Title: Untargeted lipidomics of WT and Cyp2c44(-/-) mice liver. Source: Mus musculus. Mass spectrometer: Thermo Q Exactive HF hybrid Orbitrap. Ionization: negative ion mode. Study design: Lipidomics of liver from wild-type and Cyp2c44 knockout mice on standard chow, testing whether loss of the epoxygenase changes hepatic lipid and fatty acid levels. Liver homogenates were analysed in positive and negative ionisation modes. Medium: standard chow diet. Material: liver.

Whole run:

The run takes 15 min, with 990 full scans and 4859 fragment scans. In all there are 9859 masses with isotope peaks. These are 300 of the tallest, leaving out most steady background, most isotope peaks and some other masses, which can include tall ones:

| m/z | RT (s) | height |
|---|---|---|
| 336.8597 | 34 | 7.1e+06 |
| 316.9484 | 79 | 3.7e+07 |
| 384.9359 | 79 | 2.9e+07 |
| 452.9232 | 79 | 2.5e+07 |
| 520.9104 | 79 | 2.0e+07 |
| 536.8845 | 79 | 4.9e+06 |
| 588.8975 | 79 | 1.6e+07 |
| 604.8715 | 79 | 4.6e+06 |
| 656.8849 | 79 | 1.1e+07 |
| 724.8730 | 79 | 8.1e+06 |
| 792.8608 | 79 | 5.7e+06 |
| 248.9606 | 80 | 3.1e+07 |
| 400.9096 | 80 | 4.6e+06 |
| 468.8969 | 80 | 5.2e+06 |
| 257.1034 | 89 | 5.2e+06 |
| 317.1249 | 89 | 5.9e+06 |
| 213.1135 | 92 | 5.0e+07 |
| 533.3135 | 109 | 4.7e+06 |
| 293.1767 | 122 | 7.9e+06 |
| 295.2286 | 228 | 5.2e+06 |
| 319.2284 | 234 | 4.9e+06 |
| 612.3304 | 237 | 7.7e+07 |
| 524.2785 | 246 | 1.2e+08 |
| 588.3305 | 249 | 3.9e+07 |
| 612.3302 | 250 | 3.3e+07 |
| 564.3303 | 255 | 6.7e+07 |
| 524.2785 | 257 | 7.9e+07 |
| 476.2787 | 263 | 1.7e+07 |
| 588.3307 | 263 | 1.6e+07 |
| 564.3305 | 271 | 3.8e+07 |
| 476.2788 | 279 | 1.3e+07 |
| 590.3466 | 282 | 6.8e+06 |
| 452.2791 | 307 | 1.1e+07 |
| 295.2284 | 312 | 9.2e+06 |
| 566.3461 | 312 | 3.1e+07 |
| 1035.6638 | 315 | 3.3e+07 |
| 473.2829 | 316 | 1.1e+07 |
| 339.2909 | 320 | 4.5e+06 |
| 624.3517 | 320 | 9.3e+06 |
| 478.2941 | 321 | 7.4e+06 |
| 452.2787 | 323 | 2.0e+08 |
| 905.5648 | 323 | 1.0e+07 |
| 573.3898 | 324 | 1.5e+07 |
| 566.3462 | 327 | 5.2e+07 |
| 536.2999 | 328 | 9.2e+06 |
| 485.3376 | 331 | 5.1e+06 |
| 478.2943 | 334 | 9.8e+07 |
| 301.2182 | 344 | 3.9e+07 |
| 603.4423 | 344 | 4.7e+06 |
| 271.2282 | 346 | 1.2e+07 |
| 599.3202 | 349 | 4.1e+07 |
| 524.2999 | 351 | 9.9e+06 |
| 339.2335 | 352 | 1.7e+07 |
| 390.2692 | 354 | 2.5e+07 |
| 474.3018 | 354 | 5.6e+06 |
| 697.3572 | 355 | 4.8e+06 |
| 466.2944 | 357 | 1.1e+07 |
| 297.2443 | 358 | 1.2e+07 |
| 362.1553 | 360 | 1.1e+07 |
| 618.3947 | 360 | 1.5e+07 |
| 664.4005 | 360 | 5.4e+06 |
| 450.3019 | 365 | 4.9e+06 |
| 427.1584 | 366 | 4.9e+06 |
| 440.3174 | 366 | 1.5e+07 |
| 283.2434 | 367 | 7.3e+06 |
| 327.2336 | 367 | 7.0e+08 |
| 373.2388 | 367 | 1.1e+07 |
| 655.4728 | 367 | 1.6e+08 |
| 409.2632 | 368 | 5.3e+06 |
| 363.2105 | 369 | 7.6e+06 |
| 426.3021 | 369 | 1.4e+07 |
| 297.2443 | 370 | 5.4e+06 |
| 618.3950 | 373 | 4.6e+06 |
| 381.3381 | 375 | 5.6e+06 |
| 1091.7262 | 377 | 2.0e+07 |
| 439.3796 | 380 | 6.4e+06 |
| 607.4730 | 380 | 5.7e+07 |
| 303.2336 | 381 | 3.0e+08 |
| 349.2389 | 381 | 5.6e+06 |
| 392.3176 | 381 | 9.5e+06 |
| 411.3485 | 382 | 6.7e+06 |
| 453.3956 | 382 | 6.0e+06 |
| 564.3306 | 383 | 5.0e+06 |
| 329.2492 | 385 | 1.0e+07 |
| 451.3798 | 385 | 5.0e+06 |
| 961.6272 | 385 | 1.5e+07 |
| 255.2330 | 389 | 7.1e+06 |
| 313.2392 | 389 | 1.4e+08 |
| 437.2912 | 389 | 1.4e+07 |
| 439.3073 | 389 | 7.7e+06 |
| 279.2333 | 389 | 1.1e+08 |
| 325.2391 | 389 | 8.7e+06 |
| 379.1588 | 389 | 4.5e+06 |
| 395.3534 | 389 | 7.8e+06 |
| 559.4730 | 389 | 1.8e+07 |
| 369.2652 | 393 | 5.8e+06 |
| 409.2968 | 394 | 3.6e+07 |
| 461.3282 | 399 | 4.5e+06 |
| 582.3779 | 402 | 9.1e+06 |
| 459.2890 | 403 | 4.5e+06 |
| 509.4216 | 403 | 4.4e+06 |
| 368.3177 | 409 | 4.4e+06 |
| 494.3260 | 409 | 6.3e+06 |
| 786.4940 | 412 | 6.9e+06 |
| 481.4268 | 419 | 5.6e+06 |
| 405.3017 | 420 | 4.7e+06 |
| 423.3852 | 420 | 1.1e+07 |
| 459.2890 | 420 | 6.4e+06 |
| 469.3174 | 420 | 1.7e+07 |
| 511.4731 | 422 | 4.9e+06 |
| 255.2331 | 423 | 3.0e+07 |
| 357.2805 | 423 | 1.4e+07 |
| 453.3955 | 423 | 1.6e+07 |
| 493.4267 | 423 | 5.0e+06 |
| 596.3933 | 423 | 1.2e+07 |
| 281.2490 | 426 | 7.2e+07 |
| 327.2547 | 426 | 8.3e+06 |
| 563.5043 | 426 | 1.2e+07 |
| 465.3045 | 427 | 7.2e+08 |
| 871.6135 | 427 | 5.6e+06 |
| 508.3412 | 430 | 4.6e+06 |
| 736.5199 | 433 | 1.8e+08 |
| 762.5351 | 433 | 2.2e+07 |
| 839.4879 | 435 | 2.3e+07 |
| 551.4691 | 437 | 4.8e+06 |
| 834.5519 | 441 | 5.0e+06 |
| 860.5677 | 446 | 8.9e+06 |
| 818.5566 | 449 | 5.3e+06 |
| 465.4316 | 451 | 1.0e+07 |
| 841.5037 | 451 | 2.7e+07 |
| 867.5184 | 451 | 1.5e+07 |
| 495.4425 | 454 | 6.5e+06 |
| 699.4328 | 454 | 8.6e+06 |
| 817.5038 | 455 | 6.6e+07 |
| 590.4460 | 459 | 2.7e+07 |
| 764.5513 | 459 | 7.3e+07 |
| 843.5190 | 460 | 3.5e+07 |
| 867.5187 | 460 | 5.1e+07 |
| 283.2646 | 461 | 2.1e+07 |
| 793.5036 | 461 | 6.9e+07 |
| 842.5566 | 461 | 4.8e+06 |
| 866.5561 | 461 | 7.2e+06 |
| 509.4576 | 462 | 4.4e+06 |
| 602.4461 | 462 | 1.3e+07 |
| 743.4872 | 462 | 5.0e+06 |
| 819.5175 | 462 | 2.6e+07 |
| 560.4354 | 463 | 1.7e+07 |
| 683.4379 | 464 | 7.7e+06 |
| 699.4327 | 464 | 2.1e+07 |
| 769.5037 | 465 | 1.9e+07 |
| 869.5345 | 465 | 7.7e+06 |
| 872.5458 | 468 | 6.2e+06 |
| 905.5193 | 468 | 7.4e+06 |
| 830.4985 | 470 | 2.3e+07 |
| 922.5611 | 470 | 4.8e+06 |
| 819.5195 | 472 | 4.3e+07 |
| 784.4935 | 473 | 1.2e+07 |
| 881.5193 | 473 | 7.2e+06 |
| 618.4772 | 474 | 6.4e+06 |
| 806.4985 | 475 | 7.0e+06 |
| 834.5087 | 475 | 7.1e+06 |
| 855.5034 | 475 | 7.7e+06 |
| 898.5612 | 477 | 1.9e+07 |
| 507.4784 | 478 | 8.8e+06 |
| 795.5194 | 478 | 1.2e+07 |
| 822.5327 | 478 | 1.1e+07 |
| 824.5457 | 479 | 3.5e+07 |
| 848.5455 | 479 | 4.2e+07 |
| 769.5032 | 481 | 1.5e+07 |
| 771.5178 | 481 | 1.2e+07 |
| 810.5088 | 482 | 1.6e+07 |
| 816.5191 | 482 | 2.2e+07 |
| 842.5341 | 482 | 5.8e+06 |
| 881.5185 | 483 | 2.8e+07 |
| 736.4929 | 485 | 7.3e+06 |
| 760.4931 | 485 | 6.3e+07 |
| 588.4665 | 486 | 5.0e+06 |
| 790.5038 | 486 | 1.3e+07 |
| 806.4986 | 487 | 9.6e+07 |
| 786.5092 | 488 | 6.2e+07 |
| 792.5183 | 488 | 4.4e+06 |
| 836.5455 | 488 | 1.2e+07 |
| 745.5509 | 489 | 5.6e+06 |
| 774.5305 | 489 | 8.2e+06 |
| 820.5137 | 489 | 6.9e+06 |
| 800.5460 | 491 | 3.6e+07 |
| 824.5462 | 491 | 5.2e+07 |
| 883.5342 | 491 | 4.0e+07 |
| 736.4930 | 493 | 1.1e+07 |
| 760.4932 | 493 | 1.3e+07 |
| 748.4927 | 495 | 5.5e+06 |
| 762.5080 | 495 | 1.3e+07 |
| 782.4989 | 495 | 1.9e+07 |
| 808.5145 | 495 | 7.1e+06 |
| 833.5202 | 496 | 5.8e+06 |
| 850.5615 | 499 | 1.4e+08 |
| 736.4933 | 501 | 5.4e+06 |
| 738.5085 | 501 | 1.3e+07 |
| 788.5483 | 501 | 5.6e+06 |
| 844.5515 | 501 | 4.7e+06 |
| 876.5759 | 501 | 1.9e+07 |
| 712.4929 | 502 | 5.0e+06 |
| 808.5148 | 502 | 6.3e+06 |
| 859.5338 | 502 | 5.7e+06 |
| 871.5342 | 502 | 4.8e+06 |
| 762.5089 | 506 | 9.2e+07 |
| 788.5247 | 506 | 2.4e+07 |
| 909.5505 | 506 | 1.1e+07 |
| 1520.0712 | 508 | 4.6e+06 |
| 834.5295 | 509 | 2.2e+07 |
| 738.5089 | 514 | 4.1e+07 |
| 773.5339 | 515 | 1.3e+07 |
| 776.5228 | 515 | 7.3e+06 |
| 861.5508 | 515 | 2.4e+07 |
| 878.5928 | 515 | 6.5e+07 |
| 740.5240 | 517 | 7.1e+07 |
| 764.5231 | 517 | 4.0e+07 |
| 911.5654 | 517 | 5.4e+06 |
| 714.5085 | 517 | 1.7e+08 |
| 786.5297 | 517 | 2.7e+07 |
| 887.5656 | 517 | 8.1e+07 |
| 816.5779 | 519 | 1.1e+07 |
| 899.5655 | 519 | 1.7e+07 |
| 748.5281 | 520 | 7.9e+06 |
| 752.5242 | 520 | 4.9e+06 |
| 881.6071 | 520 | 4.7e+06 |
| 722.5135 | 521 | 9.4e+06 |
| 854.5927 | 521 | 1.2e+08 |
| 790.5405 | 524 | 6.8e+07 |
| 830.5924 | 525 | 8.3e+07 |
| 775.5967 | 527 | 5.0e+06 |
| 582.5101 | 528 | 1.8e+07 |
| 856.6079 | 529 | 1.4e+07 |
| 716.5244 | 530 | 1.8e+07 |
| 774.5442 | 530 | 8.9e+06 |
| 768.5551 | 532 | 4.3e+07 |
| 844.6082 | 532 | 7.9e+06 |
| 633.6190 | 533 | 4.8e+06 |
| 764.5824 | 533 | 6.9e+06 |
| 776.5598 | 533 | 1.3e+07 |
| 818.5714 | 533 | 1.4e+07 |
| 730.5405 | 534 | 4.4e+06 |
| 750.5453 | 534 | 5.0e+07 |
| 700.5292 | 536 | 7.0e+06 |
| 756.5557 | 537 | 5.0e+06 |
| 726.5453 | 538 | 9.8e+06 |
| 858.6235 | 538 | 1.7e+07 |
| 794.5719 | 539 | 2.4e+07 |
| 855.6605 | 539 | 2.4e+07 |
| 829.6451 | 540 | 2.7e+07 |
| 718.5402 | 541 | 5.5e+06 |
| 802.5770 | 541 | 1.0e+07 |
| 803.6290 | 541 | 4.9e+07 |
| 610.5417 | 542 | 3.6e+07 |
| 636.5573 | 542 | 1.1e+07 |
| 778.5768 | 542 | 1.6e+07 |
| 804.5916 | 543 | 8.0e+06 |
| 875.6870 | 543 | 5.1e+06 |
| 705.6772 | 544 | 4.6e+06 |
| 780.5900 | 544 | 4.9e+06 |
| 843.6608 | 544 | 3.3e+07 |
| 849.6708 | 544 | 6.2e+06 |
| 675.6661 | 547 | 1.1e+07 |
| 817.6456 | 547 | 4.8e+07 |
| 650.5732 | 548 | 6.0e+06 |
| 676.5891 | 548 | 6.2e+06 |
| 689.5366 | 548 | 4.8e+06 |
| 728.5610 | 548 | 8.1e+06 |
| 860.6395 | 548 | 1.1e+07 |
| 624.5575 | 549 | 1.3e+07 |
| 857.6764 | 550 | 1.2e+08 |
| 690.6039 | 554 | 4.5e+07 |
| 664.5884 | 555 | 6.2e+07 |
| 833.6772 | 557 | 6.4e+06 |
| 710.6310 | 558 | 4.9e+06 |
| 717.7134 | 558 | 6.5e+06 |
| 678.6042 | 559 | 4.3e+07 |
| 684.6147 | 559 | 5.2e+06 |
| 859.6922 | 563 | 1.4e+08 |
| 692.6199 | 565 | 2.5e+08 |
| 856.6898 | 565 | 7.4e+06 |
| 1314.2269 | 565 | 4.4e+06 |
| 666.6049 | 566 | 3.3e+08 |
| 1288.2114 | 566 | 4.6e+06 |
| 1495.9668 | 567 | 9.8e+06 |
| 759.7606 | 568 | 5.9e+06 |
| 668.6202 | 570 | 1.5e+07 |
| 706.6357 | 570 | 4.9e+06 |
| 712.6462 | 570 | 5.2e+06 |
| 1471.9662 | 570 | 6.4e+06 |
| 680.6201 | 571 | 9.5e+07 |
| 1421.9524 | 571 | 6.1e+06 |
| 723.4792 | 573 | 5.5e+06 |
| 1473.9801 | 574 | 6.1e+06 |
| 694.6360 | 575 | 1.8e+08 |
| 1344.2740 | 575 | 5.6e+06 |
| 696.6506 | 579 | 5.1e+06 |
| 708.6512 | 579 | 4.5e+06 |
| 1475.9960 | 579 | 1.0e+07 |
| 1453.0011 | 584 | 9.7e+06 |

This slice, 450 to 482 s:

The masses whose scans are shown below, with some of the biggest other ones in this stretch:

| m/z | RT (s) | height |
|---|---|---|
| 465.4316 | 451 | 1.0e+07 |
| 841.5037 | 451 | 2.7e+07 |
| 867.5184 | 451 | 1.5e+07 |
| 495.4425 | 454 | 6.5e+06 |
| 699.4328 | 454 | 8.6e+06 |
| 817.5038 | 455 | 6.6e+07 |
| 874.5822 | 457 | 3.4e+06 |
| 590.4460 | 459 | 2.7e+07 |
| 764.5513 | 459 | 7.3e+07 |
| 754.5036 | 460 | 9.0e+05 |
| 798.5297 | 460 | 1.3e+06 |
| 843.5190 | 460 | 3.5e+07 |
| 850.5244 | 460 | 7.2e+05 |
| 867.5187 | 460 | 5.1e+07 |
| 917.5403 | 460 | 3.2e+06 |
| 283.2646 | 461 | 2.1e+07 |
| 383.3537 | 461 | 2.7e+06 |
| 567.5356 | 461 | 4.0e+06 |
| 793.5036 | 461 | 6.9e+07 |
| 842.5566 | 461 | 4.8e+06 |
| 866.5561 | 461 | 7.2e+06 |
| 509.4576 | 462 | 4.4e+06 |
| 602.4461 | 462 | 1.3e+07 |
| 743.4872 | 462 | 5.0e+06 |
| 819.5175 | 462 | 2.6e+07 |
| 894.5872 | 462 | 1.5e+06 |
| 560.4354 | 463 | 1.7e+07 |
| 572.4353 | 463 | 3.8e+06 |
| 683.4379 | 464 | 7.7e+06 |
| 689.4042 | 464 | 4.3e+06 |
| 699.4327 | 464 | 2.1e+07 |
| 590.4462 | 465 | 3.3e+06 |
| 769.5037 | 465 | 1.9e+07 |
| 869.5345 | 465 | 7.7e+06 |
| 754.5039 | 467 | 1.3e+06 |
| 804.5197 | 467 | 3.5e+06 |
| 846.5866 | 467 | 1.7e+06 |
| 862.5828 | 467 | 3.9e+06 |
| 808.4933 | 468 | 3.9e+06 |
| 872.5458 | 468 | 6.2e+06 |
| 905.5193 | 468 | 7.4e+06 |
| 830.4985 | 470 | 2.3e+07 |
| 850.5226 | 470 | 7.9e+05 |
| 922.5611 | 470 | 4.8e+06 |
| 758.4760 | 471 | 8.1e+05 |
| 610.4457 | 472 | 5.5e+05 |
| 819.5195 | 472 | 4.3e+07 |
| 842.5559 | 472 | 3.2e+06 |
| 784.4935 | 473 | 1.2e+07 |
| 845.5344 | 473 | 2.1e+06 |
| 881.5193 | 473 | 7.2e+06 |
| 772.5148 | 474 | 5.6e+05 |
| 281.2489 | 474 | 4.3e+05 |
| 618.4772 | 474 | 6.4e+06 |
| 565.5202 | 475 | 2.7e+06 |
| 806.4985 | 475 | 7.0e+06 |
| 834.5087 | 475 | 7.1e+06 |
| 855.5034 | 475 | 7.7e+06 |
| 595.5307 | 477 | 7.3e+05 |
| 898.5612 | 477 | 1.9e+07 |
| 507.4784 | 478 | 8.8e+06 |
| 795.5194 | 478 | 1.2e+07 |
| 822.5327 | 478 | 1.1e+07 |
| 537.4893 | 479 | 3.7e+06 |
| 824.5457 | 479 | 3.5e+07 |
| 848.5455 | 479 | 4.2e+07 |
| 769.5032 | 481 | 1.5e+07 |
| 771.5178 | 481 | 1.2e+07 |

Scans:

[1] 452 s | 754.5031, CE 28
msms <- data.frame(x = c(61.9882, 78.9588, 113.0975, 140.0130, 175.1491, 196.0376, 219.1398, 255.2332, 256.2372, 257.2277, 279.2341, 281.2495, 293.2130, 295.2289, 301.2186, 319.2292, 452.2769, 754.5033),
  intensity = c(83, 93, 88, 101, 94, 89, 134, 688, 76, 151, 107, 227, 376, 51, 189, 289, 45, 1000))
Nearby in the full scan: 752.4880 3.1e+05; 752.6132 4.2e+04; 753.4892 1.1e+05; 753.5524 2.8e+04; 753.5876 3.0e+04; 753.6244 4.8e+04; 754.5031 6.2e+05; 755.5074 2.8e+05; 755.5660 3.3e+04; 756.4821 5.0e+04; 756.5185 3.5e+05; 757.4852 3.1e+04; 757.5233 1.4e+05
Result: The ion is C41H73NO9P-. Class: Glycerophospholipids.
Assigned peaks: 78.9588 O3P-; 113.0975 C7H13O-; 140.0130 C2H7NO4P-; 175.1491 C13H19-; 196.0376 C5H11NO5P-; 219.1398 C14H19O2-; 255.2332 C16H31O2-; 257.2277 C19H29-; 279.2341 C18H31O2-; 281.2495 C18H33O2-; 293.2130 C18H29O3-; 295.2289 C18H31O3-; 301.2186 C20H29O2-; 319.2292 C20H31O3-; 754.5033 precursor

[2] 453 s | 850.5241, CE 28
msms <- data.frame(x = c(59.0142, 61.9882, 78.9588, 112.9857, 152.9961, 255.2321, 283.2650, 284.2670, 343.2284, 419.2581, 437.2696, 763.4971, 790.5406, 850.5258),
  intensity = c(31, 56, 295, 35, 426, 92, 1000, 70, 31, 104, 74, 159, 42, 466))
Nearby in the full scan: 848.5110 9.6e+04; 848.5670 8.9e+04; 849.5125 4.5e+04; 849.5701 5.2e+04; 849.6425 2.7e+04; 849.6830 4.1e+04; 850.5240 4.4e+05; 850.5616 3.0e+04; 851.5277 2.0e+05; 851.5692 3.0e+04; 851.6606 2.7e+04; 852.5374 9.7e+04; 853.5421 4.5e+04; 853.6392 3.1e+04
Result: The ion is C46H77NO11P-. Class: Glycerophospholipids.
Assigned peaks: 78.9588 O3P-; 152.9961 C3H6O5P-; 283.2650 C18H35O2-; 850.5258 precursor

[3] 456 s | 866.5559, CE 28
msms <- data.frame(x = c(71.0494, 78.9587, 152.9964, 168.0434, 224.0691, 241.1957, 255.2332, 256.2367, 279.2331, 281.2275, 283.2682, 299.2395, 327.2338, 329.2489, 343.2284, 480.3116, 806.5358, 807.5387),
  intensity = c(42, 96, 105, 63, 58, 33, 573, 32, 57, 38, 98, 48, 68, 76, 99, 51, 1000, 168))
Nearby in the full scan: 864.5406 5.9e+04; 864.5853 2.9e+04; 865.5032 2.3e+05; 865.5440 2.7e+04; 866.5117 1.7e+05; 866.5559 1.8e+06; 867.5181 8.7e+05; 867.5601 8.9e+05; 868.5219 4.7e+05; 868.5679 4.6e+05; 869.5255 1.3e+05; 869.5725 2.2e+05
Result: [M+HCOO]- of PC 38:6;O, C46H80NO9P.
Assigned peaks: 71.0494 C4H7O-; 78.9587 O3P-; 152.9964 C3H6O5P-; 168.0434 C4H11NO4P-; 224.0691 C7H15NO5P-; 255.2332 C16H31O2-; 279.2331 C18H31O2-; 299.2395 C21H31O-; 327.2338 C22H31O2-; 329.2489 C22H33O2-; 343.2284 C22H31O3-; 806.5358 C45H77NO9P- loss of C2H4O2

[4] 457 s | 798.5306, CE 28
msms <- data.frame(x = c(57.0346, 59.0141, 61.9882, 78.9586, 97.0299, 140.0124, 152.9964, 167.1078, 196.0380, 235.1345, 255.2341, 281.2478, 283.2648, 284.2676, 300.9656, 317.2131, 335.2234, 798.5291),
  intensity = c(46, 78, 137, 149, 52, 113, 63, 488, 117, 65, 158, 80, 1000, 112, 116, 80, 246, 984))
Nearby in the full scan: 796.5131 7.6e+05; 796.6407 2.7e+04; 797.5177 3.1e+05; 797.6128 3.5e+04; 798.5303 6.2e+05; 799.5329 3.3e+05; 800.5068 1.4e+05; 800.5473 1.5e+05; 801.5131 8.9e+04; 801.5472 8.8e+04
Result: The ion is C43H77NO10P-. Class: Glycerophospholipids.
Assigned peaks: 57.0346 C3H5O-; 59.0141 C2H3O2-; 78.9586 O3P-; 97.0299 C5H5O2-; 140.0124 C2H7NO4P-; 152.9964 C3H6O5P-; 167.1078 C10H15O2-; 196.0380 C5H11NO5P-; 235.1345 C14H19O3-; 255.2341 C16H31O2-; 283.2648 C18H35O2-; 317.2131 C20H29O3-; 335.2234 C20H31O4-; 798.5291 precursor

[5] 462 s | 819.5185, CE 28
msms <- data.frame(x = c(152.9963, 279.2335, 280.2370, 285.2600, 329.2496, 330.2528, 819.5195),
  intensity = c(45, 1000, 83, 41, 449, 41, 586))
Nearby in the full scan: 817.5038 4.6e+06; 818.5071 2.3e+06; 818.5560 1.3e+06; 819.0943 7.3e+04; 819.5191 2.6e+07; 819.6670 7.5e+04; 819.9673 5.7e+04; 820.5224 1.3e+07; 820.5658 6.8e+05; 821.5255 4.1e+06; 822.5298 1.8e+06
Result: Level 3: PG 18:2_22:5 | C46H77O10P | [M-H]-.
Assigned peaks: 152.9963 C3H6O5P-; 279.2335 C18H31O2-; 285.2600 C21H33-; 329.2496 C22H33O2-; 819.5195 precursor

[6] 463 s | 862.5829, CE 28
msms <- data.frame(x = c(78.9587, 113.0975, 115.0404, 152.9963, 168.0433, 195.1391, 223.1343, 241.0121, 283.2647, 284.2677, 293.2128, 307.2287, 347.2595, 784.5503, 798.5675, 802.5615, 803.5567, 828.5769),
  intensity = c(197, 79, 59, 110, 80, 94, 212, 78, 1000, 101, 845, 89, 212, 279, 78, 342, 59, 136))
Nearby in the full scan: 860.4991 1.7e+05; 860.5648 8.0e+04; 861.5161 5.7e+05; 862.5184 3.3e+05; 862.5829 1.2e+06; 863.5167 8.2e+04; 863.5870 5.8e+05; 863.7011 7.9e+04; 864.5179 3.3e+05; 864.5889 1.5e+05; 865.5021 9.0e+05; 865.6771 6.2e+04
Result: C45H85NO12P-; most likely C44H84NO10P as [M+HCOO]-. No structure assigned. Class: Glycerophospholipids.
Assigned peaks: 78.9587 O3P-; 113.0975 C7H13O-; 115.0404 C5H7O3-; 152.9963 C3H6O5P-; 168.0433 C4H11NO4P-; 195.1391 C12H19O2-; 223.1343 C13H19O3-; 241.0121 C6H10O8P-; 283.2647 C18H35O2-; 293.2128 C18H29O3-; 307.2287 C19H31O3-; 347.2595 C22H35O3-; 784.5503 C43H79NO9P- loss of C2H6O3; 798.5675 C44H81NO9P- loss of CH2O2 + H2O; 802.5615 C43H81NO10P- loss of C2H4O2

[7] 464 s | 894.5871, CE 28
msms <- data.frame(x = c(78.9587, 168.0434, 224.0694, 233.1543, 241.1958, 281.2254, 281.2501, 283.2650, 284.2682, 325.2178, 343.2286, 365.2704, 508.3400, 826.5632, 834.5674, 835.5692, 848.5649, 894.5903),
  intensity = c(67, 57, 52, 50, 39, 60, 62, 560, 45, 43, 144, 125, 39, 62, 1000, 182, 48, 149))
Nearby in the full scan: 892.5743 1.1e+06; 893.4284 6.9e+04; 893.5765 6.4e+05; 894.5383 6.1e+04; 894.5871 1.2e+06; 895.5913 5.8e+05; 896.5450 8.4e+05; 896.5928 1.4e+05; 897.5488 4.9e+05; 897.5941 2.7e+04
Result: Likely the lipid PC 40:6;O (C48H84NO9P, [M+HCOO]-).
Assigned peaks: 78.9587 O3P-; 168.0434 C4H11NO4P-; 224.0694 C7H15NO5P-; 233.1543 C15H21O2-; 281.2254 C14H34O3P-; 281.2501 C18H33O2-; 283.2650 C18H35O2-; 325.2178 C22H29O2-; 343.2286 C22H31O3-; 365.2704 C22H37O4-; 826.5632 C45H81NO10P- loss of C4H4O; 834.5674 C47H81NO9P- loss of C2H4O2; 894.5903 precursor

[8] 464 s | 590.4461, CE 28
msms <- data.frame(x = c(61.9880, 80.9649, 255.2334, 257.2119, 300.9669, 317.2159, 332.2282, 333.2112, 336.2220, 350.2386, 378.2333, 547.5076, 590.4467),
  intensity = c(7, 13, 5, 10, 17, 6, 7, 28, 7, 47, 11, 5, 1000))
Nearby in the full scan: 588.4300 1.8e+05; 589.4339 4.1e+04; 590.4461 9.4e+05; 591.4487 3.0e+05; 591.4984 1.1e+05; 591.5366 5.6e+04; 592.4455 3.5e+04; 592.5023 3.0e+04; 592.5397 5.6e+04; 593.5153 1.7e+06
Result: The ion is C32H64NO6S-. Class: Fatty Acyls.
Assigned peaks: 80.9649 HO3S-; 255.2334 C16H31O2-; 257.2119 C15H29O3-; 317.2159 C17H33O3S-; 332.2282 C17H34NO3S-; 333.2112 C17H33O4S-; 336.2220 C16H34NO4S-; 350.2386 C17H36NO4S-; 378.2333 C18H36NO5S-; 590.4467 precursor

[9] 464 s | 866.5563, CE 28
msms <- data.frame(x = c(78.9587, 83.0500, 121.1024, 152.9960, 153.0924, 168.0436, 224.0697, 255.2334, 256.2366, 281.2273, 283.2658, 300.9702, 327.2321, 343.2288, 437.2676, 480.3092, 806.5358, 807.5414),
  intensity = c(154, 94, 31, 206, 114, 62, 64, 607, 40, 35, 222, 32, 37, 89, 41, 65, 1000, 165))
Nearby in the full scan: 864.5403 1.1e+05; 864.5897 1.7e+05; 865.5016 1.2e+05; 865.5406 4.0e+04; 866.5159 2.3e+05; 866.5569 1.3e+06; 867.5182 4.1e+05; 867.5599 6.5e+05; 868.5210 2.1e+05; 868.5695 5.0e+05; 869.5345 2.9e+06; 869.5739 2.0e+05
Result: [M+HCOO]- of PC 38:6;O, C46H80NO9P.
Assigned peaks: 78.9587 O3P-; 83.0500 C5H7O-; 152.9960 C3H6O5P-; 153.0924 C9H13O2-; 168.0436 C4H11NO4P-; 224.0697 C7H15NO5P-; 255.2334 C16H31O2-; 283.2658 C18H35O2-; 343.2288 C22H31O3-; 437.2676 C21H42O7P-; 480.3092 C23H47NO7P-; 806.5358 C45H77NO9P- loss of C2H4O2

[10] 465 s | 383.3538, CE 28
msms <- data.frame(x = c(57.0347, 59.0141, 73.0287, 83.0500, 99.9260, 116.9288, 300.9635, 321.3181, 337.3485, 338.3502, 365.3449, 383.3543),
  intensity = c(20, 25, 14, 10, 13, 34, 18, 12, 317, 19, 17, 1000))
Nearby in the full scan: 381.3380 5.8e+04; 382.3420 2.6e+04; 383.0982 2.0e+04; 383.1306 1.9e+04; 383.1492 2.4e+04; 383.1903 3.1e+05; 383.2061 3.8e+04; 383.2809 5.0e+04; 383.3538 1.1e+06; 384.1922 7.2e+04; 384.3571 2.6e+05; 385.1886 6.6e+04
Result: The ion is C24H47O3-.
Assigned peaks: 57.0347 C3H5O-; 59.0141 C2H3O2-; 73.0287 C3H5O2-; 337.3485 C23H45O- loss of CH2O2; 383.3543 precursor

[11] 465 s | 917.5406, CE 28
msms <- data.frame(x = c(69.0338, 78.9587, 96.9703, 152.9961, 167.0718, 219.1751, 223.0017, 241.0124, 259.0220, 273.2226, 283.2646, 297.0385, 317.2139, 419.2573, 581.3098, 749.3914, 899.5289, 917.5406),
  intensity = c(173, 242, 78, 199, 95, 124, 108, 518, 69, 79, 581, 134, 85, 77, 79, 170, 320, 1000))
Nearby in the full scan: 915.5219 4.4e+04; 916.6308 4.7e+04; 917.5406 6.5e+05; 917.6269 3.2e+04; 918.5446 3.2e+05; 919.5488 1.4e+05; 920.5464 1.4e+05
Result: The ion is C47H82O15P-. Class: Glycerophospholipids.
Assigned peaks: 69.0338 C4H5O-; 78.9587 O3P-; 96.9703 H2O4P-; 152.9961 C3H6O5P-; 167.0718 C9H11O3-; 219.1751 C15H23O-; 223.0017 C6H8O7P-; 241.0124 C6H10O8P-; 259.0220 C6H12O9P-; 273.2226 C19H29O-; 283.2646 C18H35O2-; 297.0385 C9H14O9P-; 317.2139 C20H29O3-; 419.2573 C21H40O6P-; 581.3098 C27H50O11P-; 749.3914 C36H62O14P-; 899.5289 C47H80O14P- loss of H2O; 917.5406 precursor

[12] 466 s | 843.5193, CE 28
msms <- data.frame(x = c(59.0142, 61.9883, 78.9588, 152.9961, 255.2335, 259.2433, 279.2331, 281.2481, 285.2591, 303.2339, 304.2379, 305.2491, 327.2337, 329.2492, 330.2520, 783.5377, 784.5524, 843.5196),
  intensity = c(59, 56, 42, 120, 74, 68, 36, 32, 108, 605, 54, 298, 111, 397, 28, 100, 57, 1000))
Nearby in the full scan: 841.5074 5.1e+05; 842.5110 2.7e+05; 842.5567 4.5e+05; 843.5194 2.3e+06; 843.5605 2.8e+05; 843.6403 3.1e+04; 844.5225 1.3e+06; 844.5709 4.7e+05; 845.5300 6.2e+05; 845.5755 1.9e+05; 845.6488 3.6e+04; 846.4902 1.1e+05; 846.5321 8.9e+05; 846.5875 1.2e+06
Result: phosphatidylglycerol (or its isomer BMP); PG 20:4_22:5; C48H77O10P; [M-H]-. Double-bond positions are not determined.
Assigned peaks: 59.0142 C2H3O2-; 78.9588 O3P-; 152.9961 C3H6O5P-; 255.2335 C16H31O2-; 259.2433 C19H31-; 279.2331 C18H31O2-; 281.2481 C18H33O2-; 285.2591 C21H33-; 303.2339 C20H31O2-; 305.2491 C20H33O2-; 327.2337 C22H31O2-; 329.2492 C22H33O2-; 843.5196 precursor

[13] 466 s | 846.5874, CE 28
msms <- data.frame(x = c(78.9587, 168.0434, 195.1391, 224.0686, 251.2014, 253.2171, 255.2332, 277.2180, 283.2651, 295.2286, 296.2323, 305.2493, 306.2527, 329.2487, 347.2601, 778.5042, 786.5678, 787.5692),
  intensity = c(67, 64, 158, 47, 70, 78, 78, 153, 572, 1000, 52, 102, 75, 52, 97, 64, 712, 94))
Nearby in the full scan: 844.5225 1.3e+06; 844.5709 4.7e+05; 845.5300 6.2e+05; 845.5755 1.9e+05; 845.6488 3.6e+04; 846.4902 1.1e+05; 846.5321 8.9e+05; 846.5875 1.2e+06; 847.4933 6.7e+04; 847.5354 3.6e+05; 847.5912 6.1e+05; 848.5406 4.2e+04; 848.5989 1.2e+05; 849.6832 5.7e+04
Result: C45H85NO11P-; most likely C44H84NO9P as [M+HCOO]-. No structure assigned. Class: Glycerophospholipids.
Assigned peaks: 78.9587 O3P-; 168.0434 C4H11NO4P-; 195.1391 C12H19O2-; 251.2014 C16H27O2-; 253.2171 C16H29O2-; 255.2332 C16H31O2-; 277.2180 C18H29O2-; 283.2651 C18H35O2-; 295.2286 C18H31O3-; 305.2493 C20H33O2-; 329.2487 C22H33O2-; 347.2601 C22H35O3-; 786.5678 C43H81NO9P- loss of C2H4O2

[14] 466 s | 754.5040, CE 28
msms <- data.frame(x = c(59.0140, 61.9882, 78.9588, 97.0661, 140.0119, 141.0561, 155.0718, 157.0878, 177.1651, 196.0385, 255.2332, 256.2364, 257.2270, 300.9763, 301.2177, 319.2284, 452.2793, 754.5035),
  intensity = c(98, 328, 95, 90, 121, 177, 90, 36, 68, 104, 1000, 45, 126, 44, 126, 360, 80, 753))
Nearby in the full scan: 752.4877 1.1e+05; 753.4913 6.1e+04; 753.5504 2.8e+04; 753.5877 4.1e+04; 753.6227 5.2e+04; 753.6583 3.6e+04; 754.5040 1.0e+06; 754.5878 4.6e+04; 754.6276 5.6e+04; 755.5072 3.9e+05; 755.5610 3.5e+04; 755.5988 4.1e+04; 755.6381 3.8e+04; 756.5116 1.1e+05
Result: The ion is C41H73NO9P-. Class: Glycerophospholipids.
Assigned peaks: 59.0140 C2H3O2-; 78.9588 O3P-; 97.0661 C6H9O-; 140.0119 C2H7NO4P-; 141.0561 C7H9O3-; 155.0718 C8H11O3-; 177.1651 C13H21-; 196.0385 C5H11NO5P-; 255.2332 C16H31O2-; 257.2270 C19H29-; 300.9763 C10H6O9P-; 301.2177 C20H29O2-; 319.2284 C20H31O3-; 452.2793 C21H43NO7P-; 754.5035 precursor

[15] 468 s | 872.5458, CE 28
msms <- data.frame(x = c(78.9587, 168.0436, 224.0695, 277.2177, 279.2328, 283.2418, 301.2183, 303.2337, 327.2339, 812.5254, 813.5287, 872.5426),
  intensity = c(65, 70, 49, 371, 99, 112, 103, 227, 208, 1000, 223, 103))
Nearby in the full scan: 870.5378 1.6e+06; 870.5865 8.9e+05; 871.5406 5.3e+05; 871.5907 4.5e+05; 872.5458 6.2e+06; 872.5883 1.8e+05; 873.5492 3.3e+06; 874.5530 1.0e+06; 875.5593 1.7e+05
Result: Fragments are those of a phosphatidylcholine. Mass fits PC 40:9, C48H78NO8P, as [M+HCOO]-.
Assigned peaks: 78.9587 O3P-; 168.0436 C4H11NO4P-; 224.0695 C7H15NO5P-; 277.2177 C18H29O2-; 279.2328 C18H31O2-; 301.2183 C20H29O2-; 303.2337 C20H31O2-; 327.2339 C22H31O2-; 812.5254 C47H75NO8P- loss of C2H4O2; 872.5426 precursor

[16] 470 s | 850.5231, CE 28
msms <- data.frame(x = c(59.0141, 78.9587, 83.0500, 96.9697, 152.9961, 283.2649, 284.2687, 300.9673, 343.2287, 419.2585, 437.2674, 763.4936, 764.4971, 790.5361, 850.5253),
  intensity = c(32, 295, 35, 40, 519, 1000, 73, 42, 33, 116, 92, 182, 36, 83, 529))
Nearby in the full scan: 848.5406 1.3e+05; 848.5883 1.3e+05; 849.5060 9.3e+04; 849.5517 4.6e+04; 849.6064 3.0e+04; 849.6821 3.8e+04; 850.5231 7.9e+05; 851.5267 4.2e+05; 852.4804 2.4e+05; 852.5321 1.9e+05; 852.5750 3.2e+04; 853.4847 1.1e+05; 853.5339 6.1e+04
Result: The ion is C46H77NO11P-.
Assigned peaks: 78.9587 O3P-; 152.9961 C3H6O5P-; 283.2649 C18H35O2-; 437.2674 C21H42O7P-; 763.4936 C43H72O9P- loss of C3H5NO2; 850.5253 precursor

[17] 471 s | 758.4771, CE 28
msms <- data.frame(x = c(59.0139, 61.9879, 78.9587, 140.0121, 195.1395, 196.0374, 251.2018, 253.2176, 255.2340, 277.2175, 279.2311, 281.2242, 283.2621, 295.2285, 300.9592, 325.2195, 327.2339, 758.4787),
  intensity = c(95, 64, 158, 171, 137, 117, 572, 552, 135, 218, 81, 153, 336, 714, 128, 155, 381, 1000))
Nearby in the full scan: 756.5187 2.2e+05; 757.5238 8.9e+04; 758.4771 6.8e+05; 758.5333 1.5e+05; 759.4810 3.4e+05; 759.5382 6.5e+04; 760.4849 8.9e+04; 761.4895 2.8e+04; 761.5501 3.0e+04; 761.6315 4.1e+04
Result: PE 16:2_22:6, C43H70NO8P, [M-H]-; phosphatidylethanolamine by its class-specific fragments. Chain lengths come from the fragments; sn-positions and double-bond positions are open.
Assigned peaks: 59.0139 C2H3O2-; 78.9587 O3P-; 140.0121 C2H7NO4P-; 195.1395 C12H19O2-; 196.0374 C5H11NO5P-; 251.2018 C16H27O2-; 253.2176 C16H29O2-; 255.2340 C16H31O2-; 277.2175 C18H29O2-; 295.2285 C18H31O3-; 327.2339 C22H31O2-; 758.4787 precursor

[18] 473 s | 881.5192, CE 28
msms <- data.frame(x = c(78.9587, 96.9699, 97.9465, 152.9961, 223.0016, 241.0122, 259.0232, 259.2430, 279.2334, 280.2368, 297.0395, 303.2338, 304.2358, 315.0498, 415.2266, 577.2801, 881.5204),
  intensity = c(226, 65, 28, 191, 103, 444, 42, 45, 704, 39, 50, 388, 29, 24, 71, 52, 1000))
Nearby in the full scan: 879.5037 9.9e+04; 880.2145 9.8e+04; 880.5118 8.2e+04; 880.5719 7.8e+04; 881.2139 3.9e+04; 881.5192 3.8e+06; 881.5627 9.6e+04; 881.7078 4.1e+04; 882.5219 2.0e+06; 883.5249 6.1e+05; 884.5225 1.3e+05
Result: Lipid: PI 18:2_20:4 (C47H79O13P, [M-H]-).
Assigned peaks: 78.9587 O3P-; 96.9699 H2O4P-; 152.9961 C3H6O5P-; 223.0016 C6H8O7P-; 241.0122 C6H10O8P-; 259.0232 C6H12O9P-; 259.2430 C19H31-; 279.2334 C18H31O2-; 297.0395 C9H14O9P-; 303.2338 C20H31O2-; 415.2266 C21H36O6P-; 577.2801 C27H46O11P-; 881.5204 precursor

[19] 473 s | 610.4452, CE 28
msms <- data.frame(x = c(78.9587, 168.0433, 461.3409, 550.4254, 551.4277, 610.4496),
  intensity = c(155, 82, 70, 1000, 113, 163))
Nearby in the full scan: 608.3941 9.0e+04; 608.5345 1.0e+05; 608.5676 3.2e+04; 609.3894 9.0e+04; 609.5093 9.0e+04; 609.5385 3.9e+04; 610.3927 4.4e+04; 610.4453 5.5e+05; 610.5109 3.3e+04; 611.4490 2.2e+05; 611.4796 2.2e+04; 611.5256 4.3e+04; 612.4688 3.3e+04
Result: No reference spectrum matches. Candidate ion formulas, none certain: C31H65NO8P- 0.89. Top candidate: [M+CH3COO]- of C29H62NO6P. If C31H65NO8P-: assigned product ions: 550.4254 C29H61NO6P-, 461.3409 C25H50O5P-, 168.0433 C4H11NO4P-, 78.9587 O3P-. Neutral losses: C2H4O2 to 550.4254.

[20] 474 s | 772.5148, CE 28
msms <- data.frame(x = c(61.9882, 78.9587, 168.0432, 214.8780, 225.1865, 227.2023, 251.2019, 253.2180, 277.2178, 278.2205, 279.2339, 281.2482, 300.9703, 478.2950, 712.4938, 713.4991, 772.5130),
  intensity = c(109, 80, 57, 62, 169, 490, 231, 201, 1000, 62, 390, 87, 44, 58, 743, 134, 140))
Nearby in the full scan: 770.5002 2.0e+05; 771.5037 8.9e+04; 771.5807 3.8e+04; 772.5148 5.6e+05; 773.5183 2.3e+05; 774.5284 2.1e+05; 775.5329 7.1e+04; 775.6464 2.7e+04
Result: PC 32:3, C40H74NO8P, [M+HCOO]-; phosphatidylcholine by its class-specific fragments. Only the total of carbons and double bonds is known.
Assigned peaks: 78.9587 O3P-; 168.0432 C4H11NO4P-; 225.1865 C14H25O2-; 227.2023 C14H27O2-; 251.2019 C16H27O2-; 253.2180 C16H29O2-; 277.2178 C18H29O2-; 279.2339 C18H31O2-; 281.2482 C18H33O2-; 478.2950 C23H45NO7P-; 712.4938 C39H71NO8P- loss of C2H4O2; 772.5130 precursor

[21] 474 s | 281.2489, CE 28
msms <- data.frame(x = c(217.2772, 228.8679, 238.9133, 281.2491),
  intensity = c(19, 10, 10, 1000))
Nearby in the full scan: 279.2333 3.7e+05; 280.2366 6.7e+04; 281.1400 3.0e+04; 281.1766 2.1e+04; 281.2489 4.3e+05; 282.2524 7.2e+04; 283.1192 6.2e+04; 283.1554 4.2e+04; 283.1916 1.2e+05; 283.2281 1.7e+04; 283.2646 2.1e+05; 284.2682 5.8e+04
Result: The ion is C18H33O2-.

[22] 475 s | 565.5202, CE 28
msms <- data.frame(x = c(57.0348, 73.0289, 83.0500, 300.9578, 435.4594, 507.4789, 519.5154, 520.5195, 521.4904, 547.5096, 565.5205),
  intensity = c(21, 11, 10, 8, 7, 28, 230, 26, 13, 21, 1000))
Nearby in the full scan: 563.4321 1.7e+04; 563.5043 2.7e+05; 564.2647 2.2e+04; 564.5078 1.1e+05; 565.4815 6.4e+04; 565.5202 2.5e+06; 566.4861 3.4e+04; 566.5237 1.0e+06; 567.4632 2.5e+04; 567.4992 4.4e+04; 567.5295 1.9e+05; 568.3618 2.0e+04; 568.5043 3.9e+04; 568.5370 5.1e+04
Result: The ion is C36H69O4-.
Assigned peaks: 57.0348 C3H5O-; 73.0289 C3H5O2-; 83.0500 C5H7O-; 507.4789 C33H63O3- loss of C3H6O; 519.5154 C35H67O2- loss of CH2O2; 547.5096 C36H67O3- loss of H2O; 565.5205 precursor

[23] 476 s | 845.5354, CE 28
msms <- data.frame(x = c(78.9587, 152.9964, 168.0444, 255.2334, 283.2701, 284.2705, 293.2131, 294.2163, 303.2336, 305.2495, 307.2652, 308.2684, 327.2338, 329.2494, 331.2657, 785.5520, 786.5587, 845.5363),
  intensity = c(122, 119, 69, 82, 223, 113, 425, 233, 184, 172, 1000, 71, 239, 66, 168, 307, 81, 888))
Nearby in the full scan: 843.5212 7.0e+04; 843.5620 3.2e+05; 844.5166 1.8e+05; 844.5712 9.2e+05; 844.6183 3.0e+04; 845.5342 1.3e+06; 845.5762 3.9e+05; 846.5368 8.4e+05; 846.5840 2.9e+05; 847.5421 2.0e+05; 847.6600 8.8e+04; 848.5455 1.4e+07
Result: Lipid: PG 42:8 (C48H79O10P, [M-H]-). Sum composition; the individual chains are not resolved.
Assigned peaks: 78.9587 O3P-; 152.9964 C3H6O5P-; 255.2334 C16H31O2-; 293.2131 C18H29O3-; 303.2336 C20H31O2-; 305.2495 C20H33O2-; 307.2652 C20H35O2-; 327.2338 C22H31O2-; 329.2494 C22H33O2-; 331.2657 C22H35O2-; 845.5363 precursor

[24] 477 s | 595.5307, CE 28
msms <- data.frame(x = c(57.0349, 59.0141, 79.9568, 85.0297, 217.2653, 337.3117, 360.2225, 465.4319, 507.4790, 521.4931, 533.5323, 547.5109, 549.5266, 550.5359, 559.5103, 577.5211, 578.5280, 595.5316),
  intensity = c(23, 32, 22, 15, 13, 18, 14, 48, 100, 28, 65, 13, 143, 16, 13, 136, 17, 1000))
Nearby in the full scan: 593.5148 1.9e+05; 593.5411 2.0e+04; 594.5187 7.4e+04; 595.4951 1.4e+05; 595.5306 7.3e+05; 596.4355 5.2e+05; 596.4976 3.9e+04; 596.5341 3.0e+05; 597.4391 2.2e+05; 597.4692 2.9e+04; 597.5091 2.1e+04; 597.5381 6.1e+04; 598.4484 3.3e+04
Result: The ion is C37H71O5-.
Assigned peaks: 57.0349 C3H5O-; 59.0141 C2H3O2-; 85.0297 C4H5O2-; 337.3117 C22H41O2-; 465.4319 C30H57O3-; 507.4790 C33H63O3- loss of C4H8O2; 521.4931 C34H65O3- loss of C3H6O2; 533.5323 C36H69O2- loss of CH2O3; 547.5109 C36H67O3- loss of CH4O2; 549.5266 C36H69O3- loss of CH2O2; 559.5103 C37H67O3- loss of 2 H2O; 577.5211 C37H69O4- loss of H2O; 595.5316 precursor

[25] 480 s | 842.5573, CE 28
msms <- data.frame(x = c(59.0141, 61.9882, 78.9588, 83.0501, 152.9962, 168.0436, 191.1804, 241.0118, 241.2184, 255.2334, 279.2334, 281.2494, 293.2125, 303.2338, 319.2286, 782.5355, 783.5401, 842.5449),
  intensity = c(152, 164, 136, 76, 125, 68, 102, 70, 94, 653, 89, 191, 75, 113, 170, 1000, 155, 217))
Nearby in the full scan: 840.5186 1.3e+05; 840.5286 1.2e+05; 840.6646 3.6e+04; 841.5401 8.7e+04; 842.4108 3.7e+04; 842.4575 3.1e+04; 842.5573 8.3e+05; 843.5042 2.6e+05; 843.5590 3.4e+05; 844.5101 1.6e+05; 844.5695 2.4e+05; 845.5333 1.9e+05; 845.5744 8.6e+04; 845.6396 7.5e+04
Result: The ion is C45H81NO11P-. Class: Glycerophospholipids.
Assigned peaks: 59.0141 C2H3O2-; 78.9588 O3P-; 83.0501 C5H7O-; 152.9962 C3H6O5P-; 168.0436 C4H11NO4P-; 191.1804 C14H23-; 241.0118 C6H10O8P-; 241.2184 C15H29O2-; 255.2334 C16H31O2-; 279.2334 C18H31O2-; 281.2494 C18H33O2-; 293.2125 C18H29O3-; 303.2338 C20H31O2-; 319.2286 C20H31O3-; 782.5355 C43H77NO9P- loss of C2H4O2

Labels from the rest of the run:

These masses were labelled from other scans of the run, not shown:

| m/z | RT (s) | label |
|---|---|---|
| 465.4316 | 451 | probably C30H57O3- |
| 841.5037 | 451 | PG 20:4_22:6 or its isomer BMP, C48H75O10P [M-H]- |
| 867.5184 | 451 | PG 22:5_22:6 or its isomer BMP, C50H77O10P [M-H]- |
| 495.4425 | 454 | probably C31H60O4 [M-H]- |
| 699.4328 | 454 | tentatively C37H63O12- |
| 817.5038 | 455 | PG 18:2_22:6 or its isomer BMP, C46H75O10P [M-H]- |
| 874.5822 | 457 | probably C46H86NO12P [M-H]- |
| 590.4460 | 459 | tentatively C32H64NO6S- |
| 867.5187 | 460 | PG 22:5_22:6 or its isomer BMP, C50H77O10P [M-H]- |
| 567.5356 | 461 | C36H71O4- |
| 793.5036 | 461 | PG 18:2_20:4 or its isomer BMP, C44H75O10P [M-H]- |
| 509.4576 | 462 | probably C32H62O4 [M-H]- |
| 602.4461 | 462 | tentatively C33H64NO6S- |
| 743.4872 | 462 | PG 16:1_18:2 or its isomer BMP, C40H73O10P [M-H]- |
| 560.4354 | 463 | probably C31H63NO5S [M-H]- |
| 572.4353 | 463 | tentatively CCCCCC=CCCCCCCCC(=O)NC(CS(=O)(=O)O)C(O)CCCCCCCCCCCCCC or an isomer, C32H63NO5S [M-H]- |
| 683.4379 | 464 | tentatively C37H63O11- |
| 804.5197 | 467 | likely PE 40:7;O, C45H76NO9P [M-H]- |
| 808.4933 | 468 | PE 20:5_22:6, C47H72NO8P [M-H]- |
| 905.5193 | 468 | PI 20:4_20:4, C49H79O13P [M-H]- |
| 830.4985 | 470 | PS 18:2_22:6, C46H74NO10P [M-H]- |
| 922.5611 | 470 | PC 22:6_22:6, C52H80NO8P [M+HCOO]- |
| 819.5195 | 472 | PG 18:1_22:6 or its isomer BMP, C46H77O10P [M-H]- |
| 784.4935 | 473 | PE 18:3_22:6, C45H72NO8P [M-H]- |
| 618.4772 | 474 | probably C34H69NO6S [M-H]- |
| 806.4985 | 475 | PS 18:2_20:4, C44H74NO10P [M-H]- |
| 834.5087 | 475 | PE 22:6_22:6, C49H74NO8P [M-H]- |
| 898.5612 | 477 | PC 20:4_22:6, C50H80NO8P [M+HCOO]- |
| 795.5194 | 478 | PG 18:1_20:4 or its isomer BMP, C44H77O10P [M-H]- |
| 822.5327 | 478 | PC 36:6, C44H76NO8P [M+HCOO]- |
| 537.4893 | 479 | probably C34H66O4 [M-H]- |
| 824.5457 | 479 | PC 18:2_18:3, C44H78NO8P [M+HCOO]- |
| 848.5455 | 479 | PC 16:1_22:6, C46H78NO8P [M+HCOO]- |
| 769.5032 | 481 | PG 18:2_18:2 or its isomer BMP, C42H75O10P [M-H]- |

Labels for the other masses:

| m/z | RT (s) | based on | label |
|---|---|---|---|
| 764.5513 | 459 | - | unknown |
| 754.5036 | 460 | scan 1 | C41H73NO9P- |
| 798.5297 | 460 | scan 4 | C43H77NO10P- |
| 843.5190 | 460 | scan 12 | PG 20:4_22:5 or its isomer BMP, C48H77O10P [M-H]- |
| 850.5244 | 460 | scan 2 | C46H77NO11P- |
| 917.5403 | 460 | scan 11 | C47H82O15P- |
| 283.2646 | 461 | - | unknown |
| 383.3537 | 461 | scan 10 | C24H47O3- |
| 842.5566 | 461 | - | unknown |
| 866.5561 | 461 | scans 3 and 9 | PC 38:6;O, C46H80NO9P [M+HCOO]- |
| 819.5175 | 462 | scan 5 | PG 18:2_22:5 or its isomer BMP, C46H77O10P [M-H]- |
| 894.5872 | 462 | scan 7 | likely PC 40:6;O, C48H84NO9P [M+HCOO]- |
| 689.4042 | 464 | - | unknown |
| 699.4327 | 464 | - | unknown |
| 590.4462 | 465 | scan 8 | C32H64NO6S- |
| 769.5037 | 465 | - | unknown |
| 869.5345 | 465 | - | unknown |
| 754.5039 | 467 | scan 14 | C41H73NO9P- |
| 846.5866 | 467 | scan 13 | probably C44H84NO9P [M+HCOO]- |
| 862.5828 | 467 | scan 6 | probably C44H84NO10P [M+HCOO]- |
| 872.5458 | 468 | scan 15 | PC 40:9, C48H78NO8P [M+HCOO]- |
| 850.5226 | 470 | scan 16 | C46H77NO11P- |
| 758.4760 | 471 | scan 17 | PE 16:2_22:6, C43H70NO8P [M-H]- |
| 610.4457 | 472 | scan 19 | unknown |
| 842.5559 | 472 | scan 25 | C45H81NO11P- |
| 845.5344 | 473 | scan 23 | PG 42:8 or its isomer BMP, C48H79O10P [M-H]- |
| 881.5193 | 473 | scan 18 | PI 18:2_20:4, C47H79O13P [M-H]- |
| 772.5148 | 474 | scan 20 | PC 32:3, C40H74NO8P [M+HCOO]- |
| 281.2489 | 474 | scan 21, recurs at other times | probably C18H33O2- (perhaps background, or a peak's tail) |
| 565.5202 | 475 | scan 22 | C36H69O4- |
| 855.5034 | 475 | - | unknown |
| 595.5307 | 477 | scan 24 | C37H71O5- |
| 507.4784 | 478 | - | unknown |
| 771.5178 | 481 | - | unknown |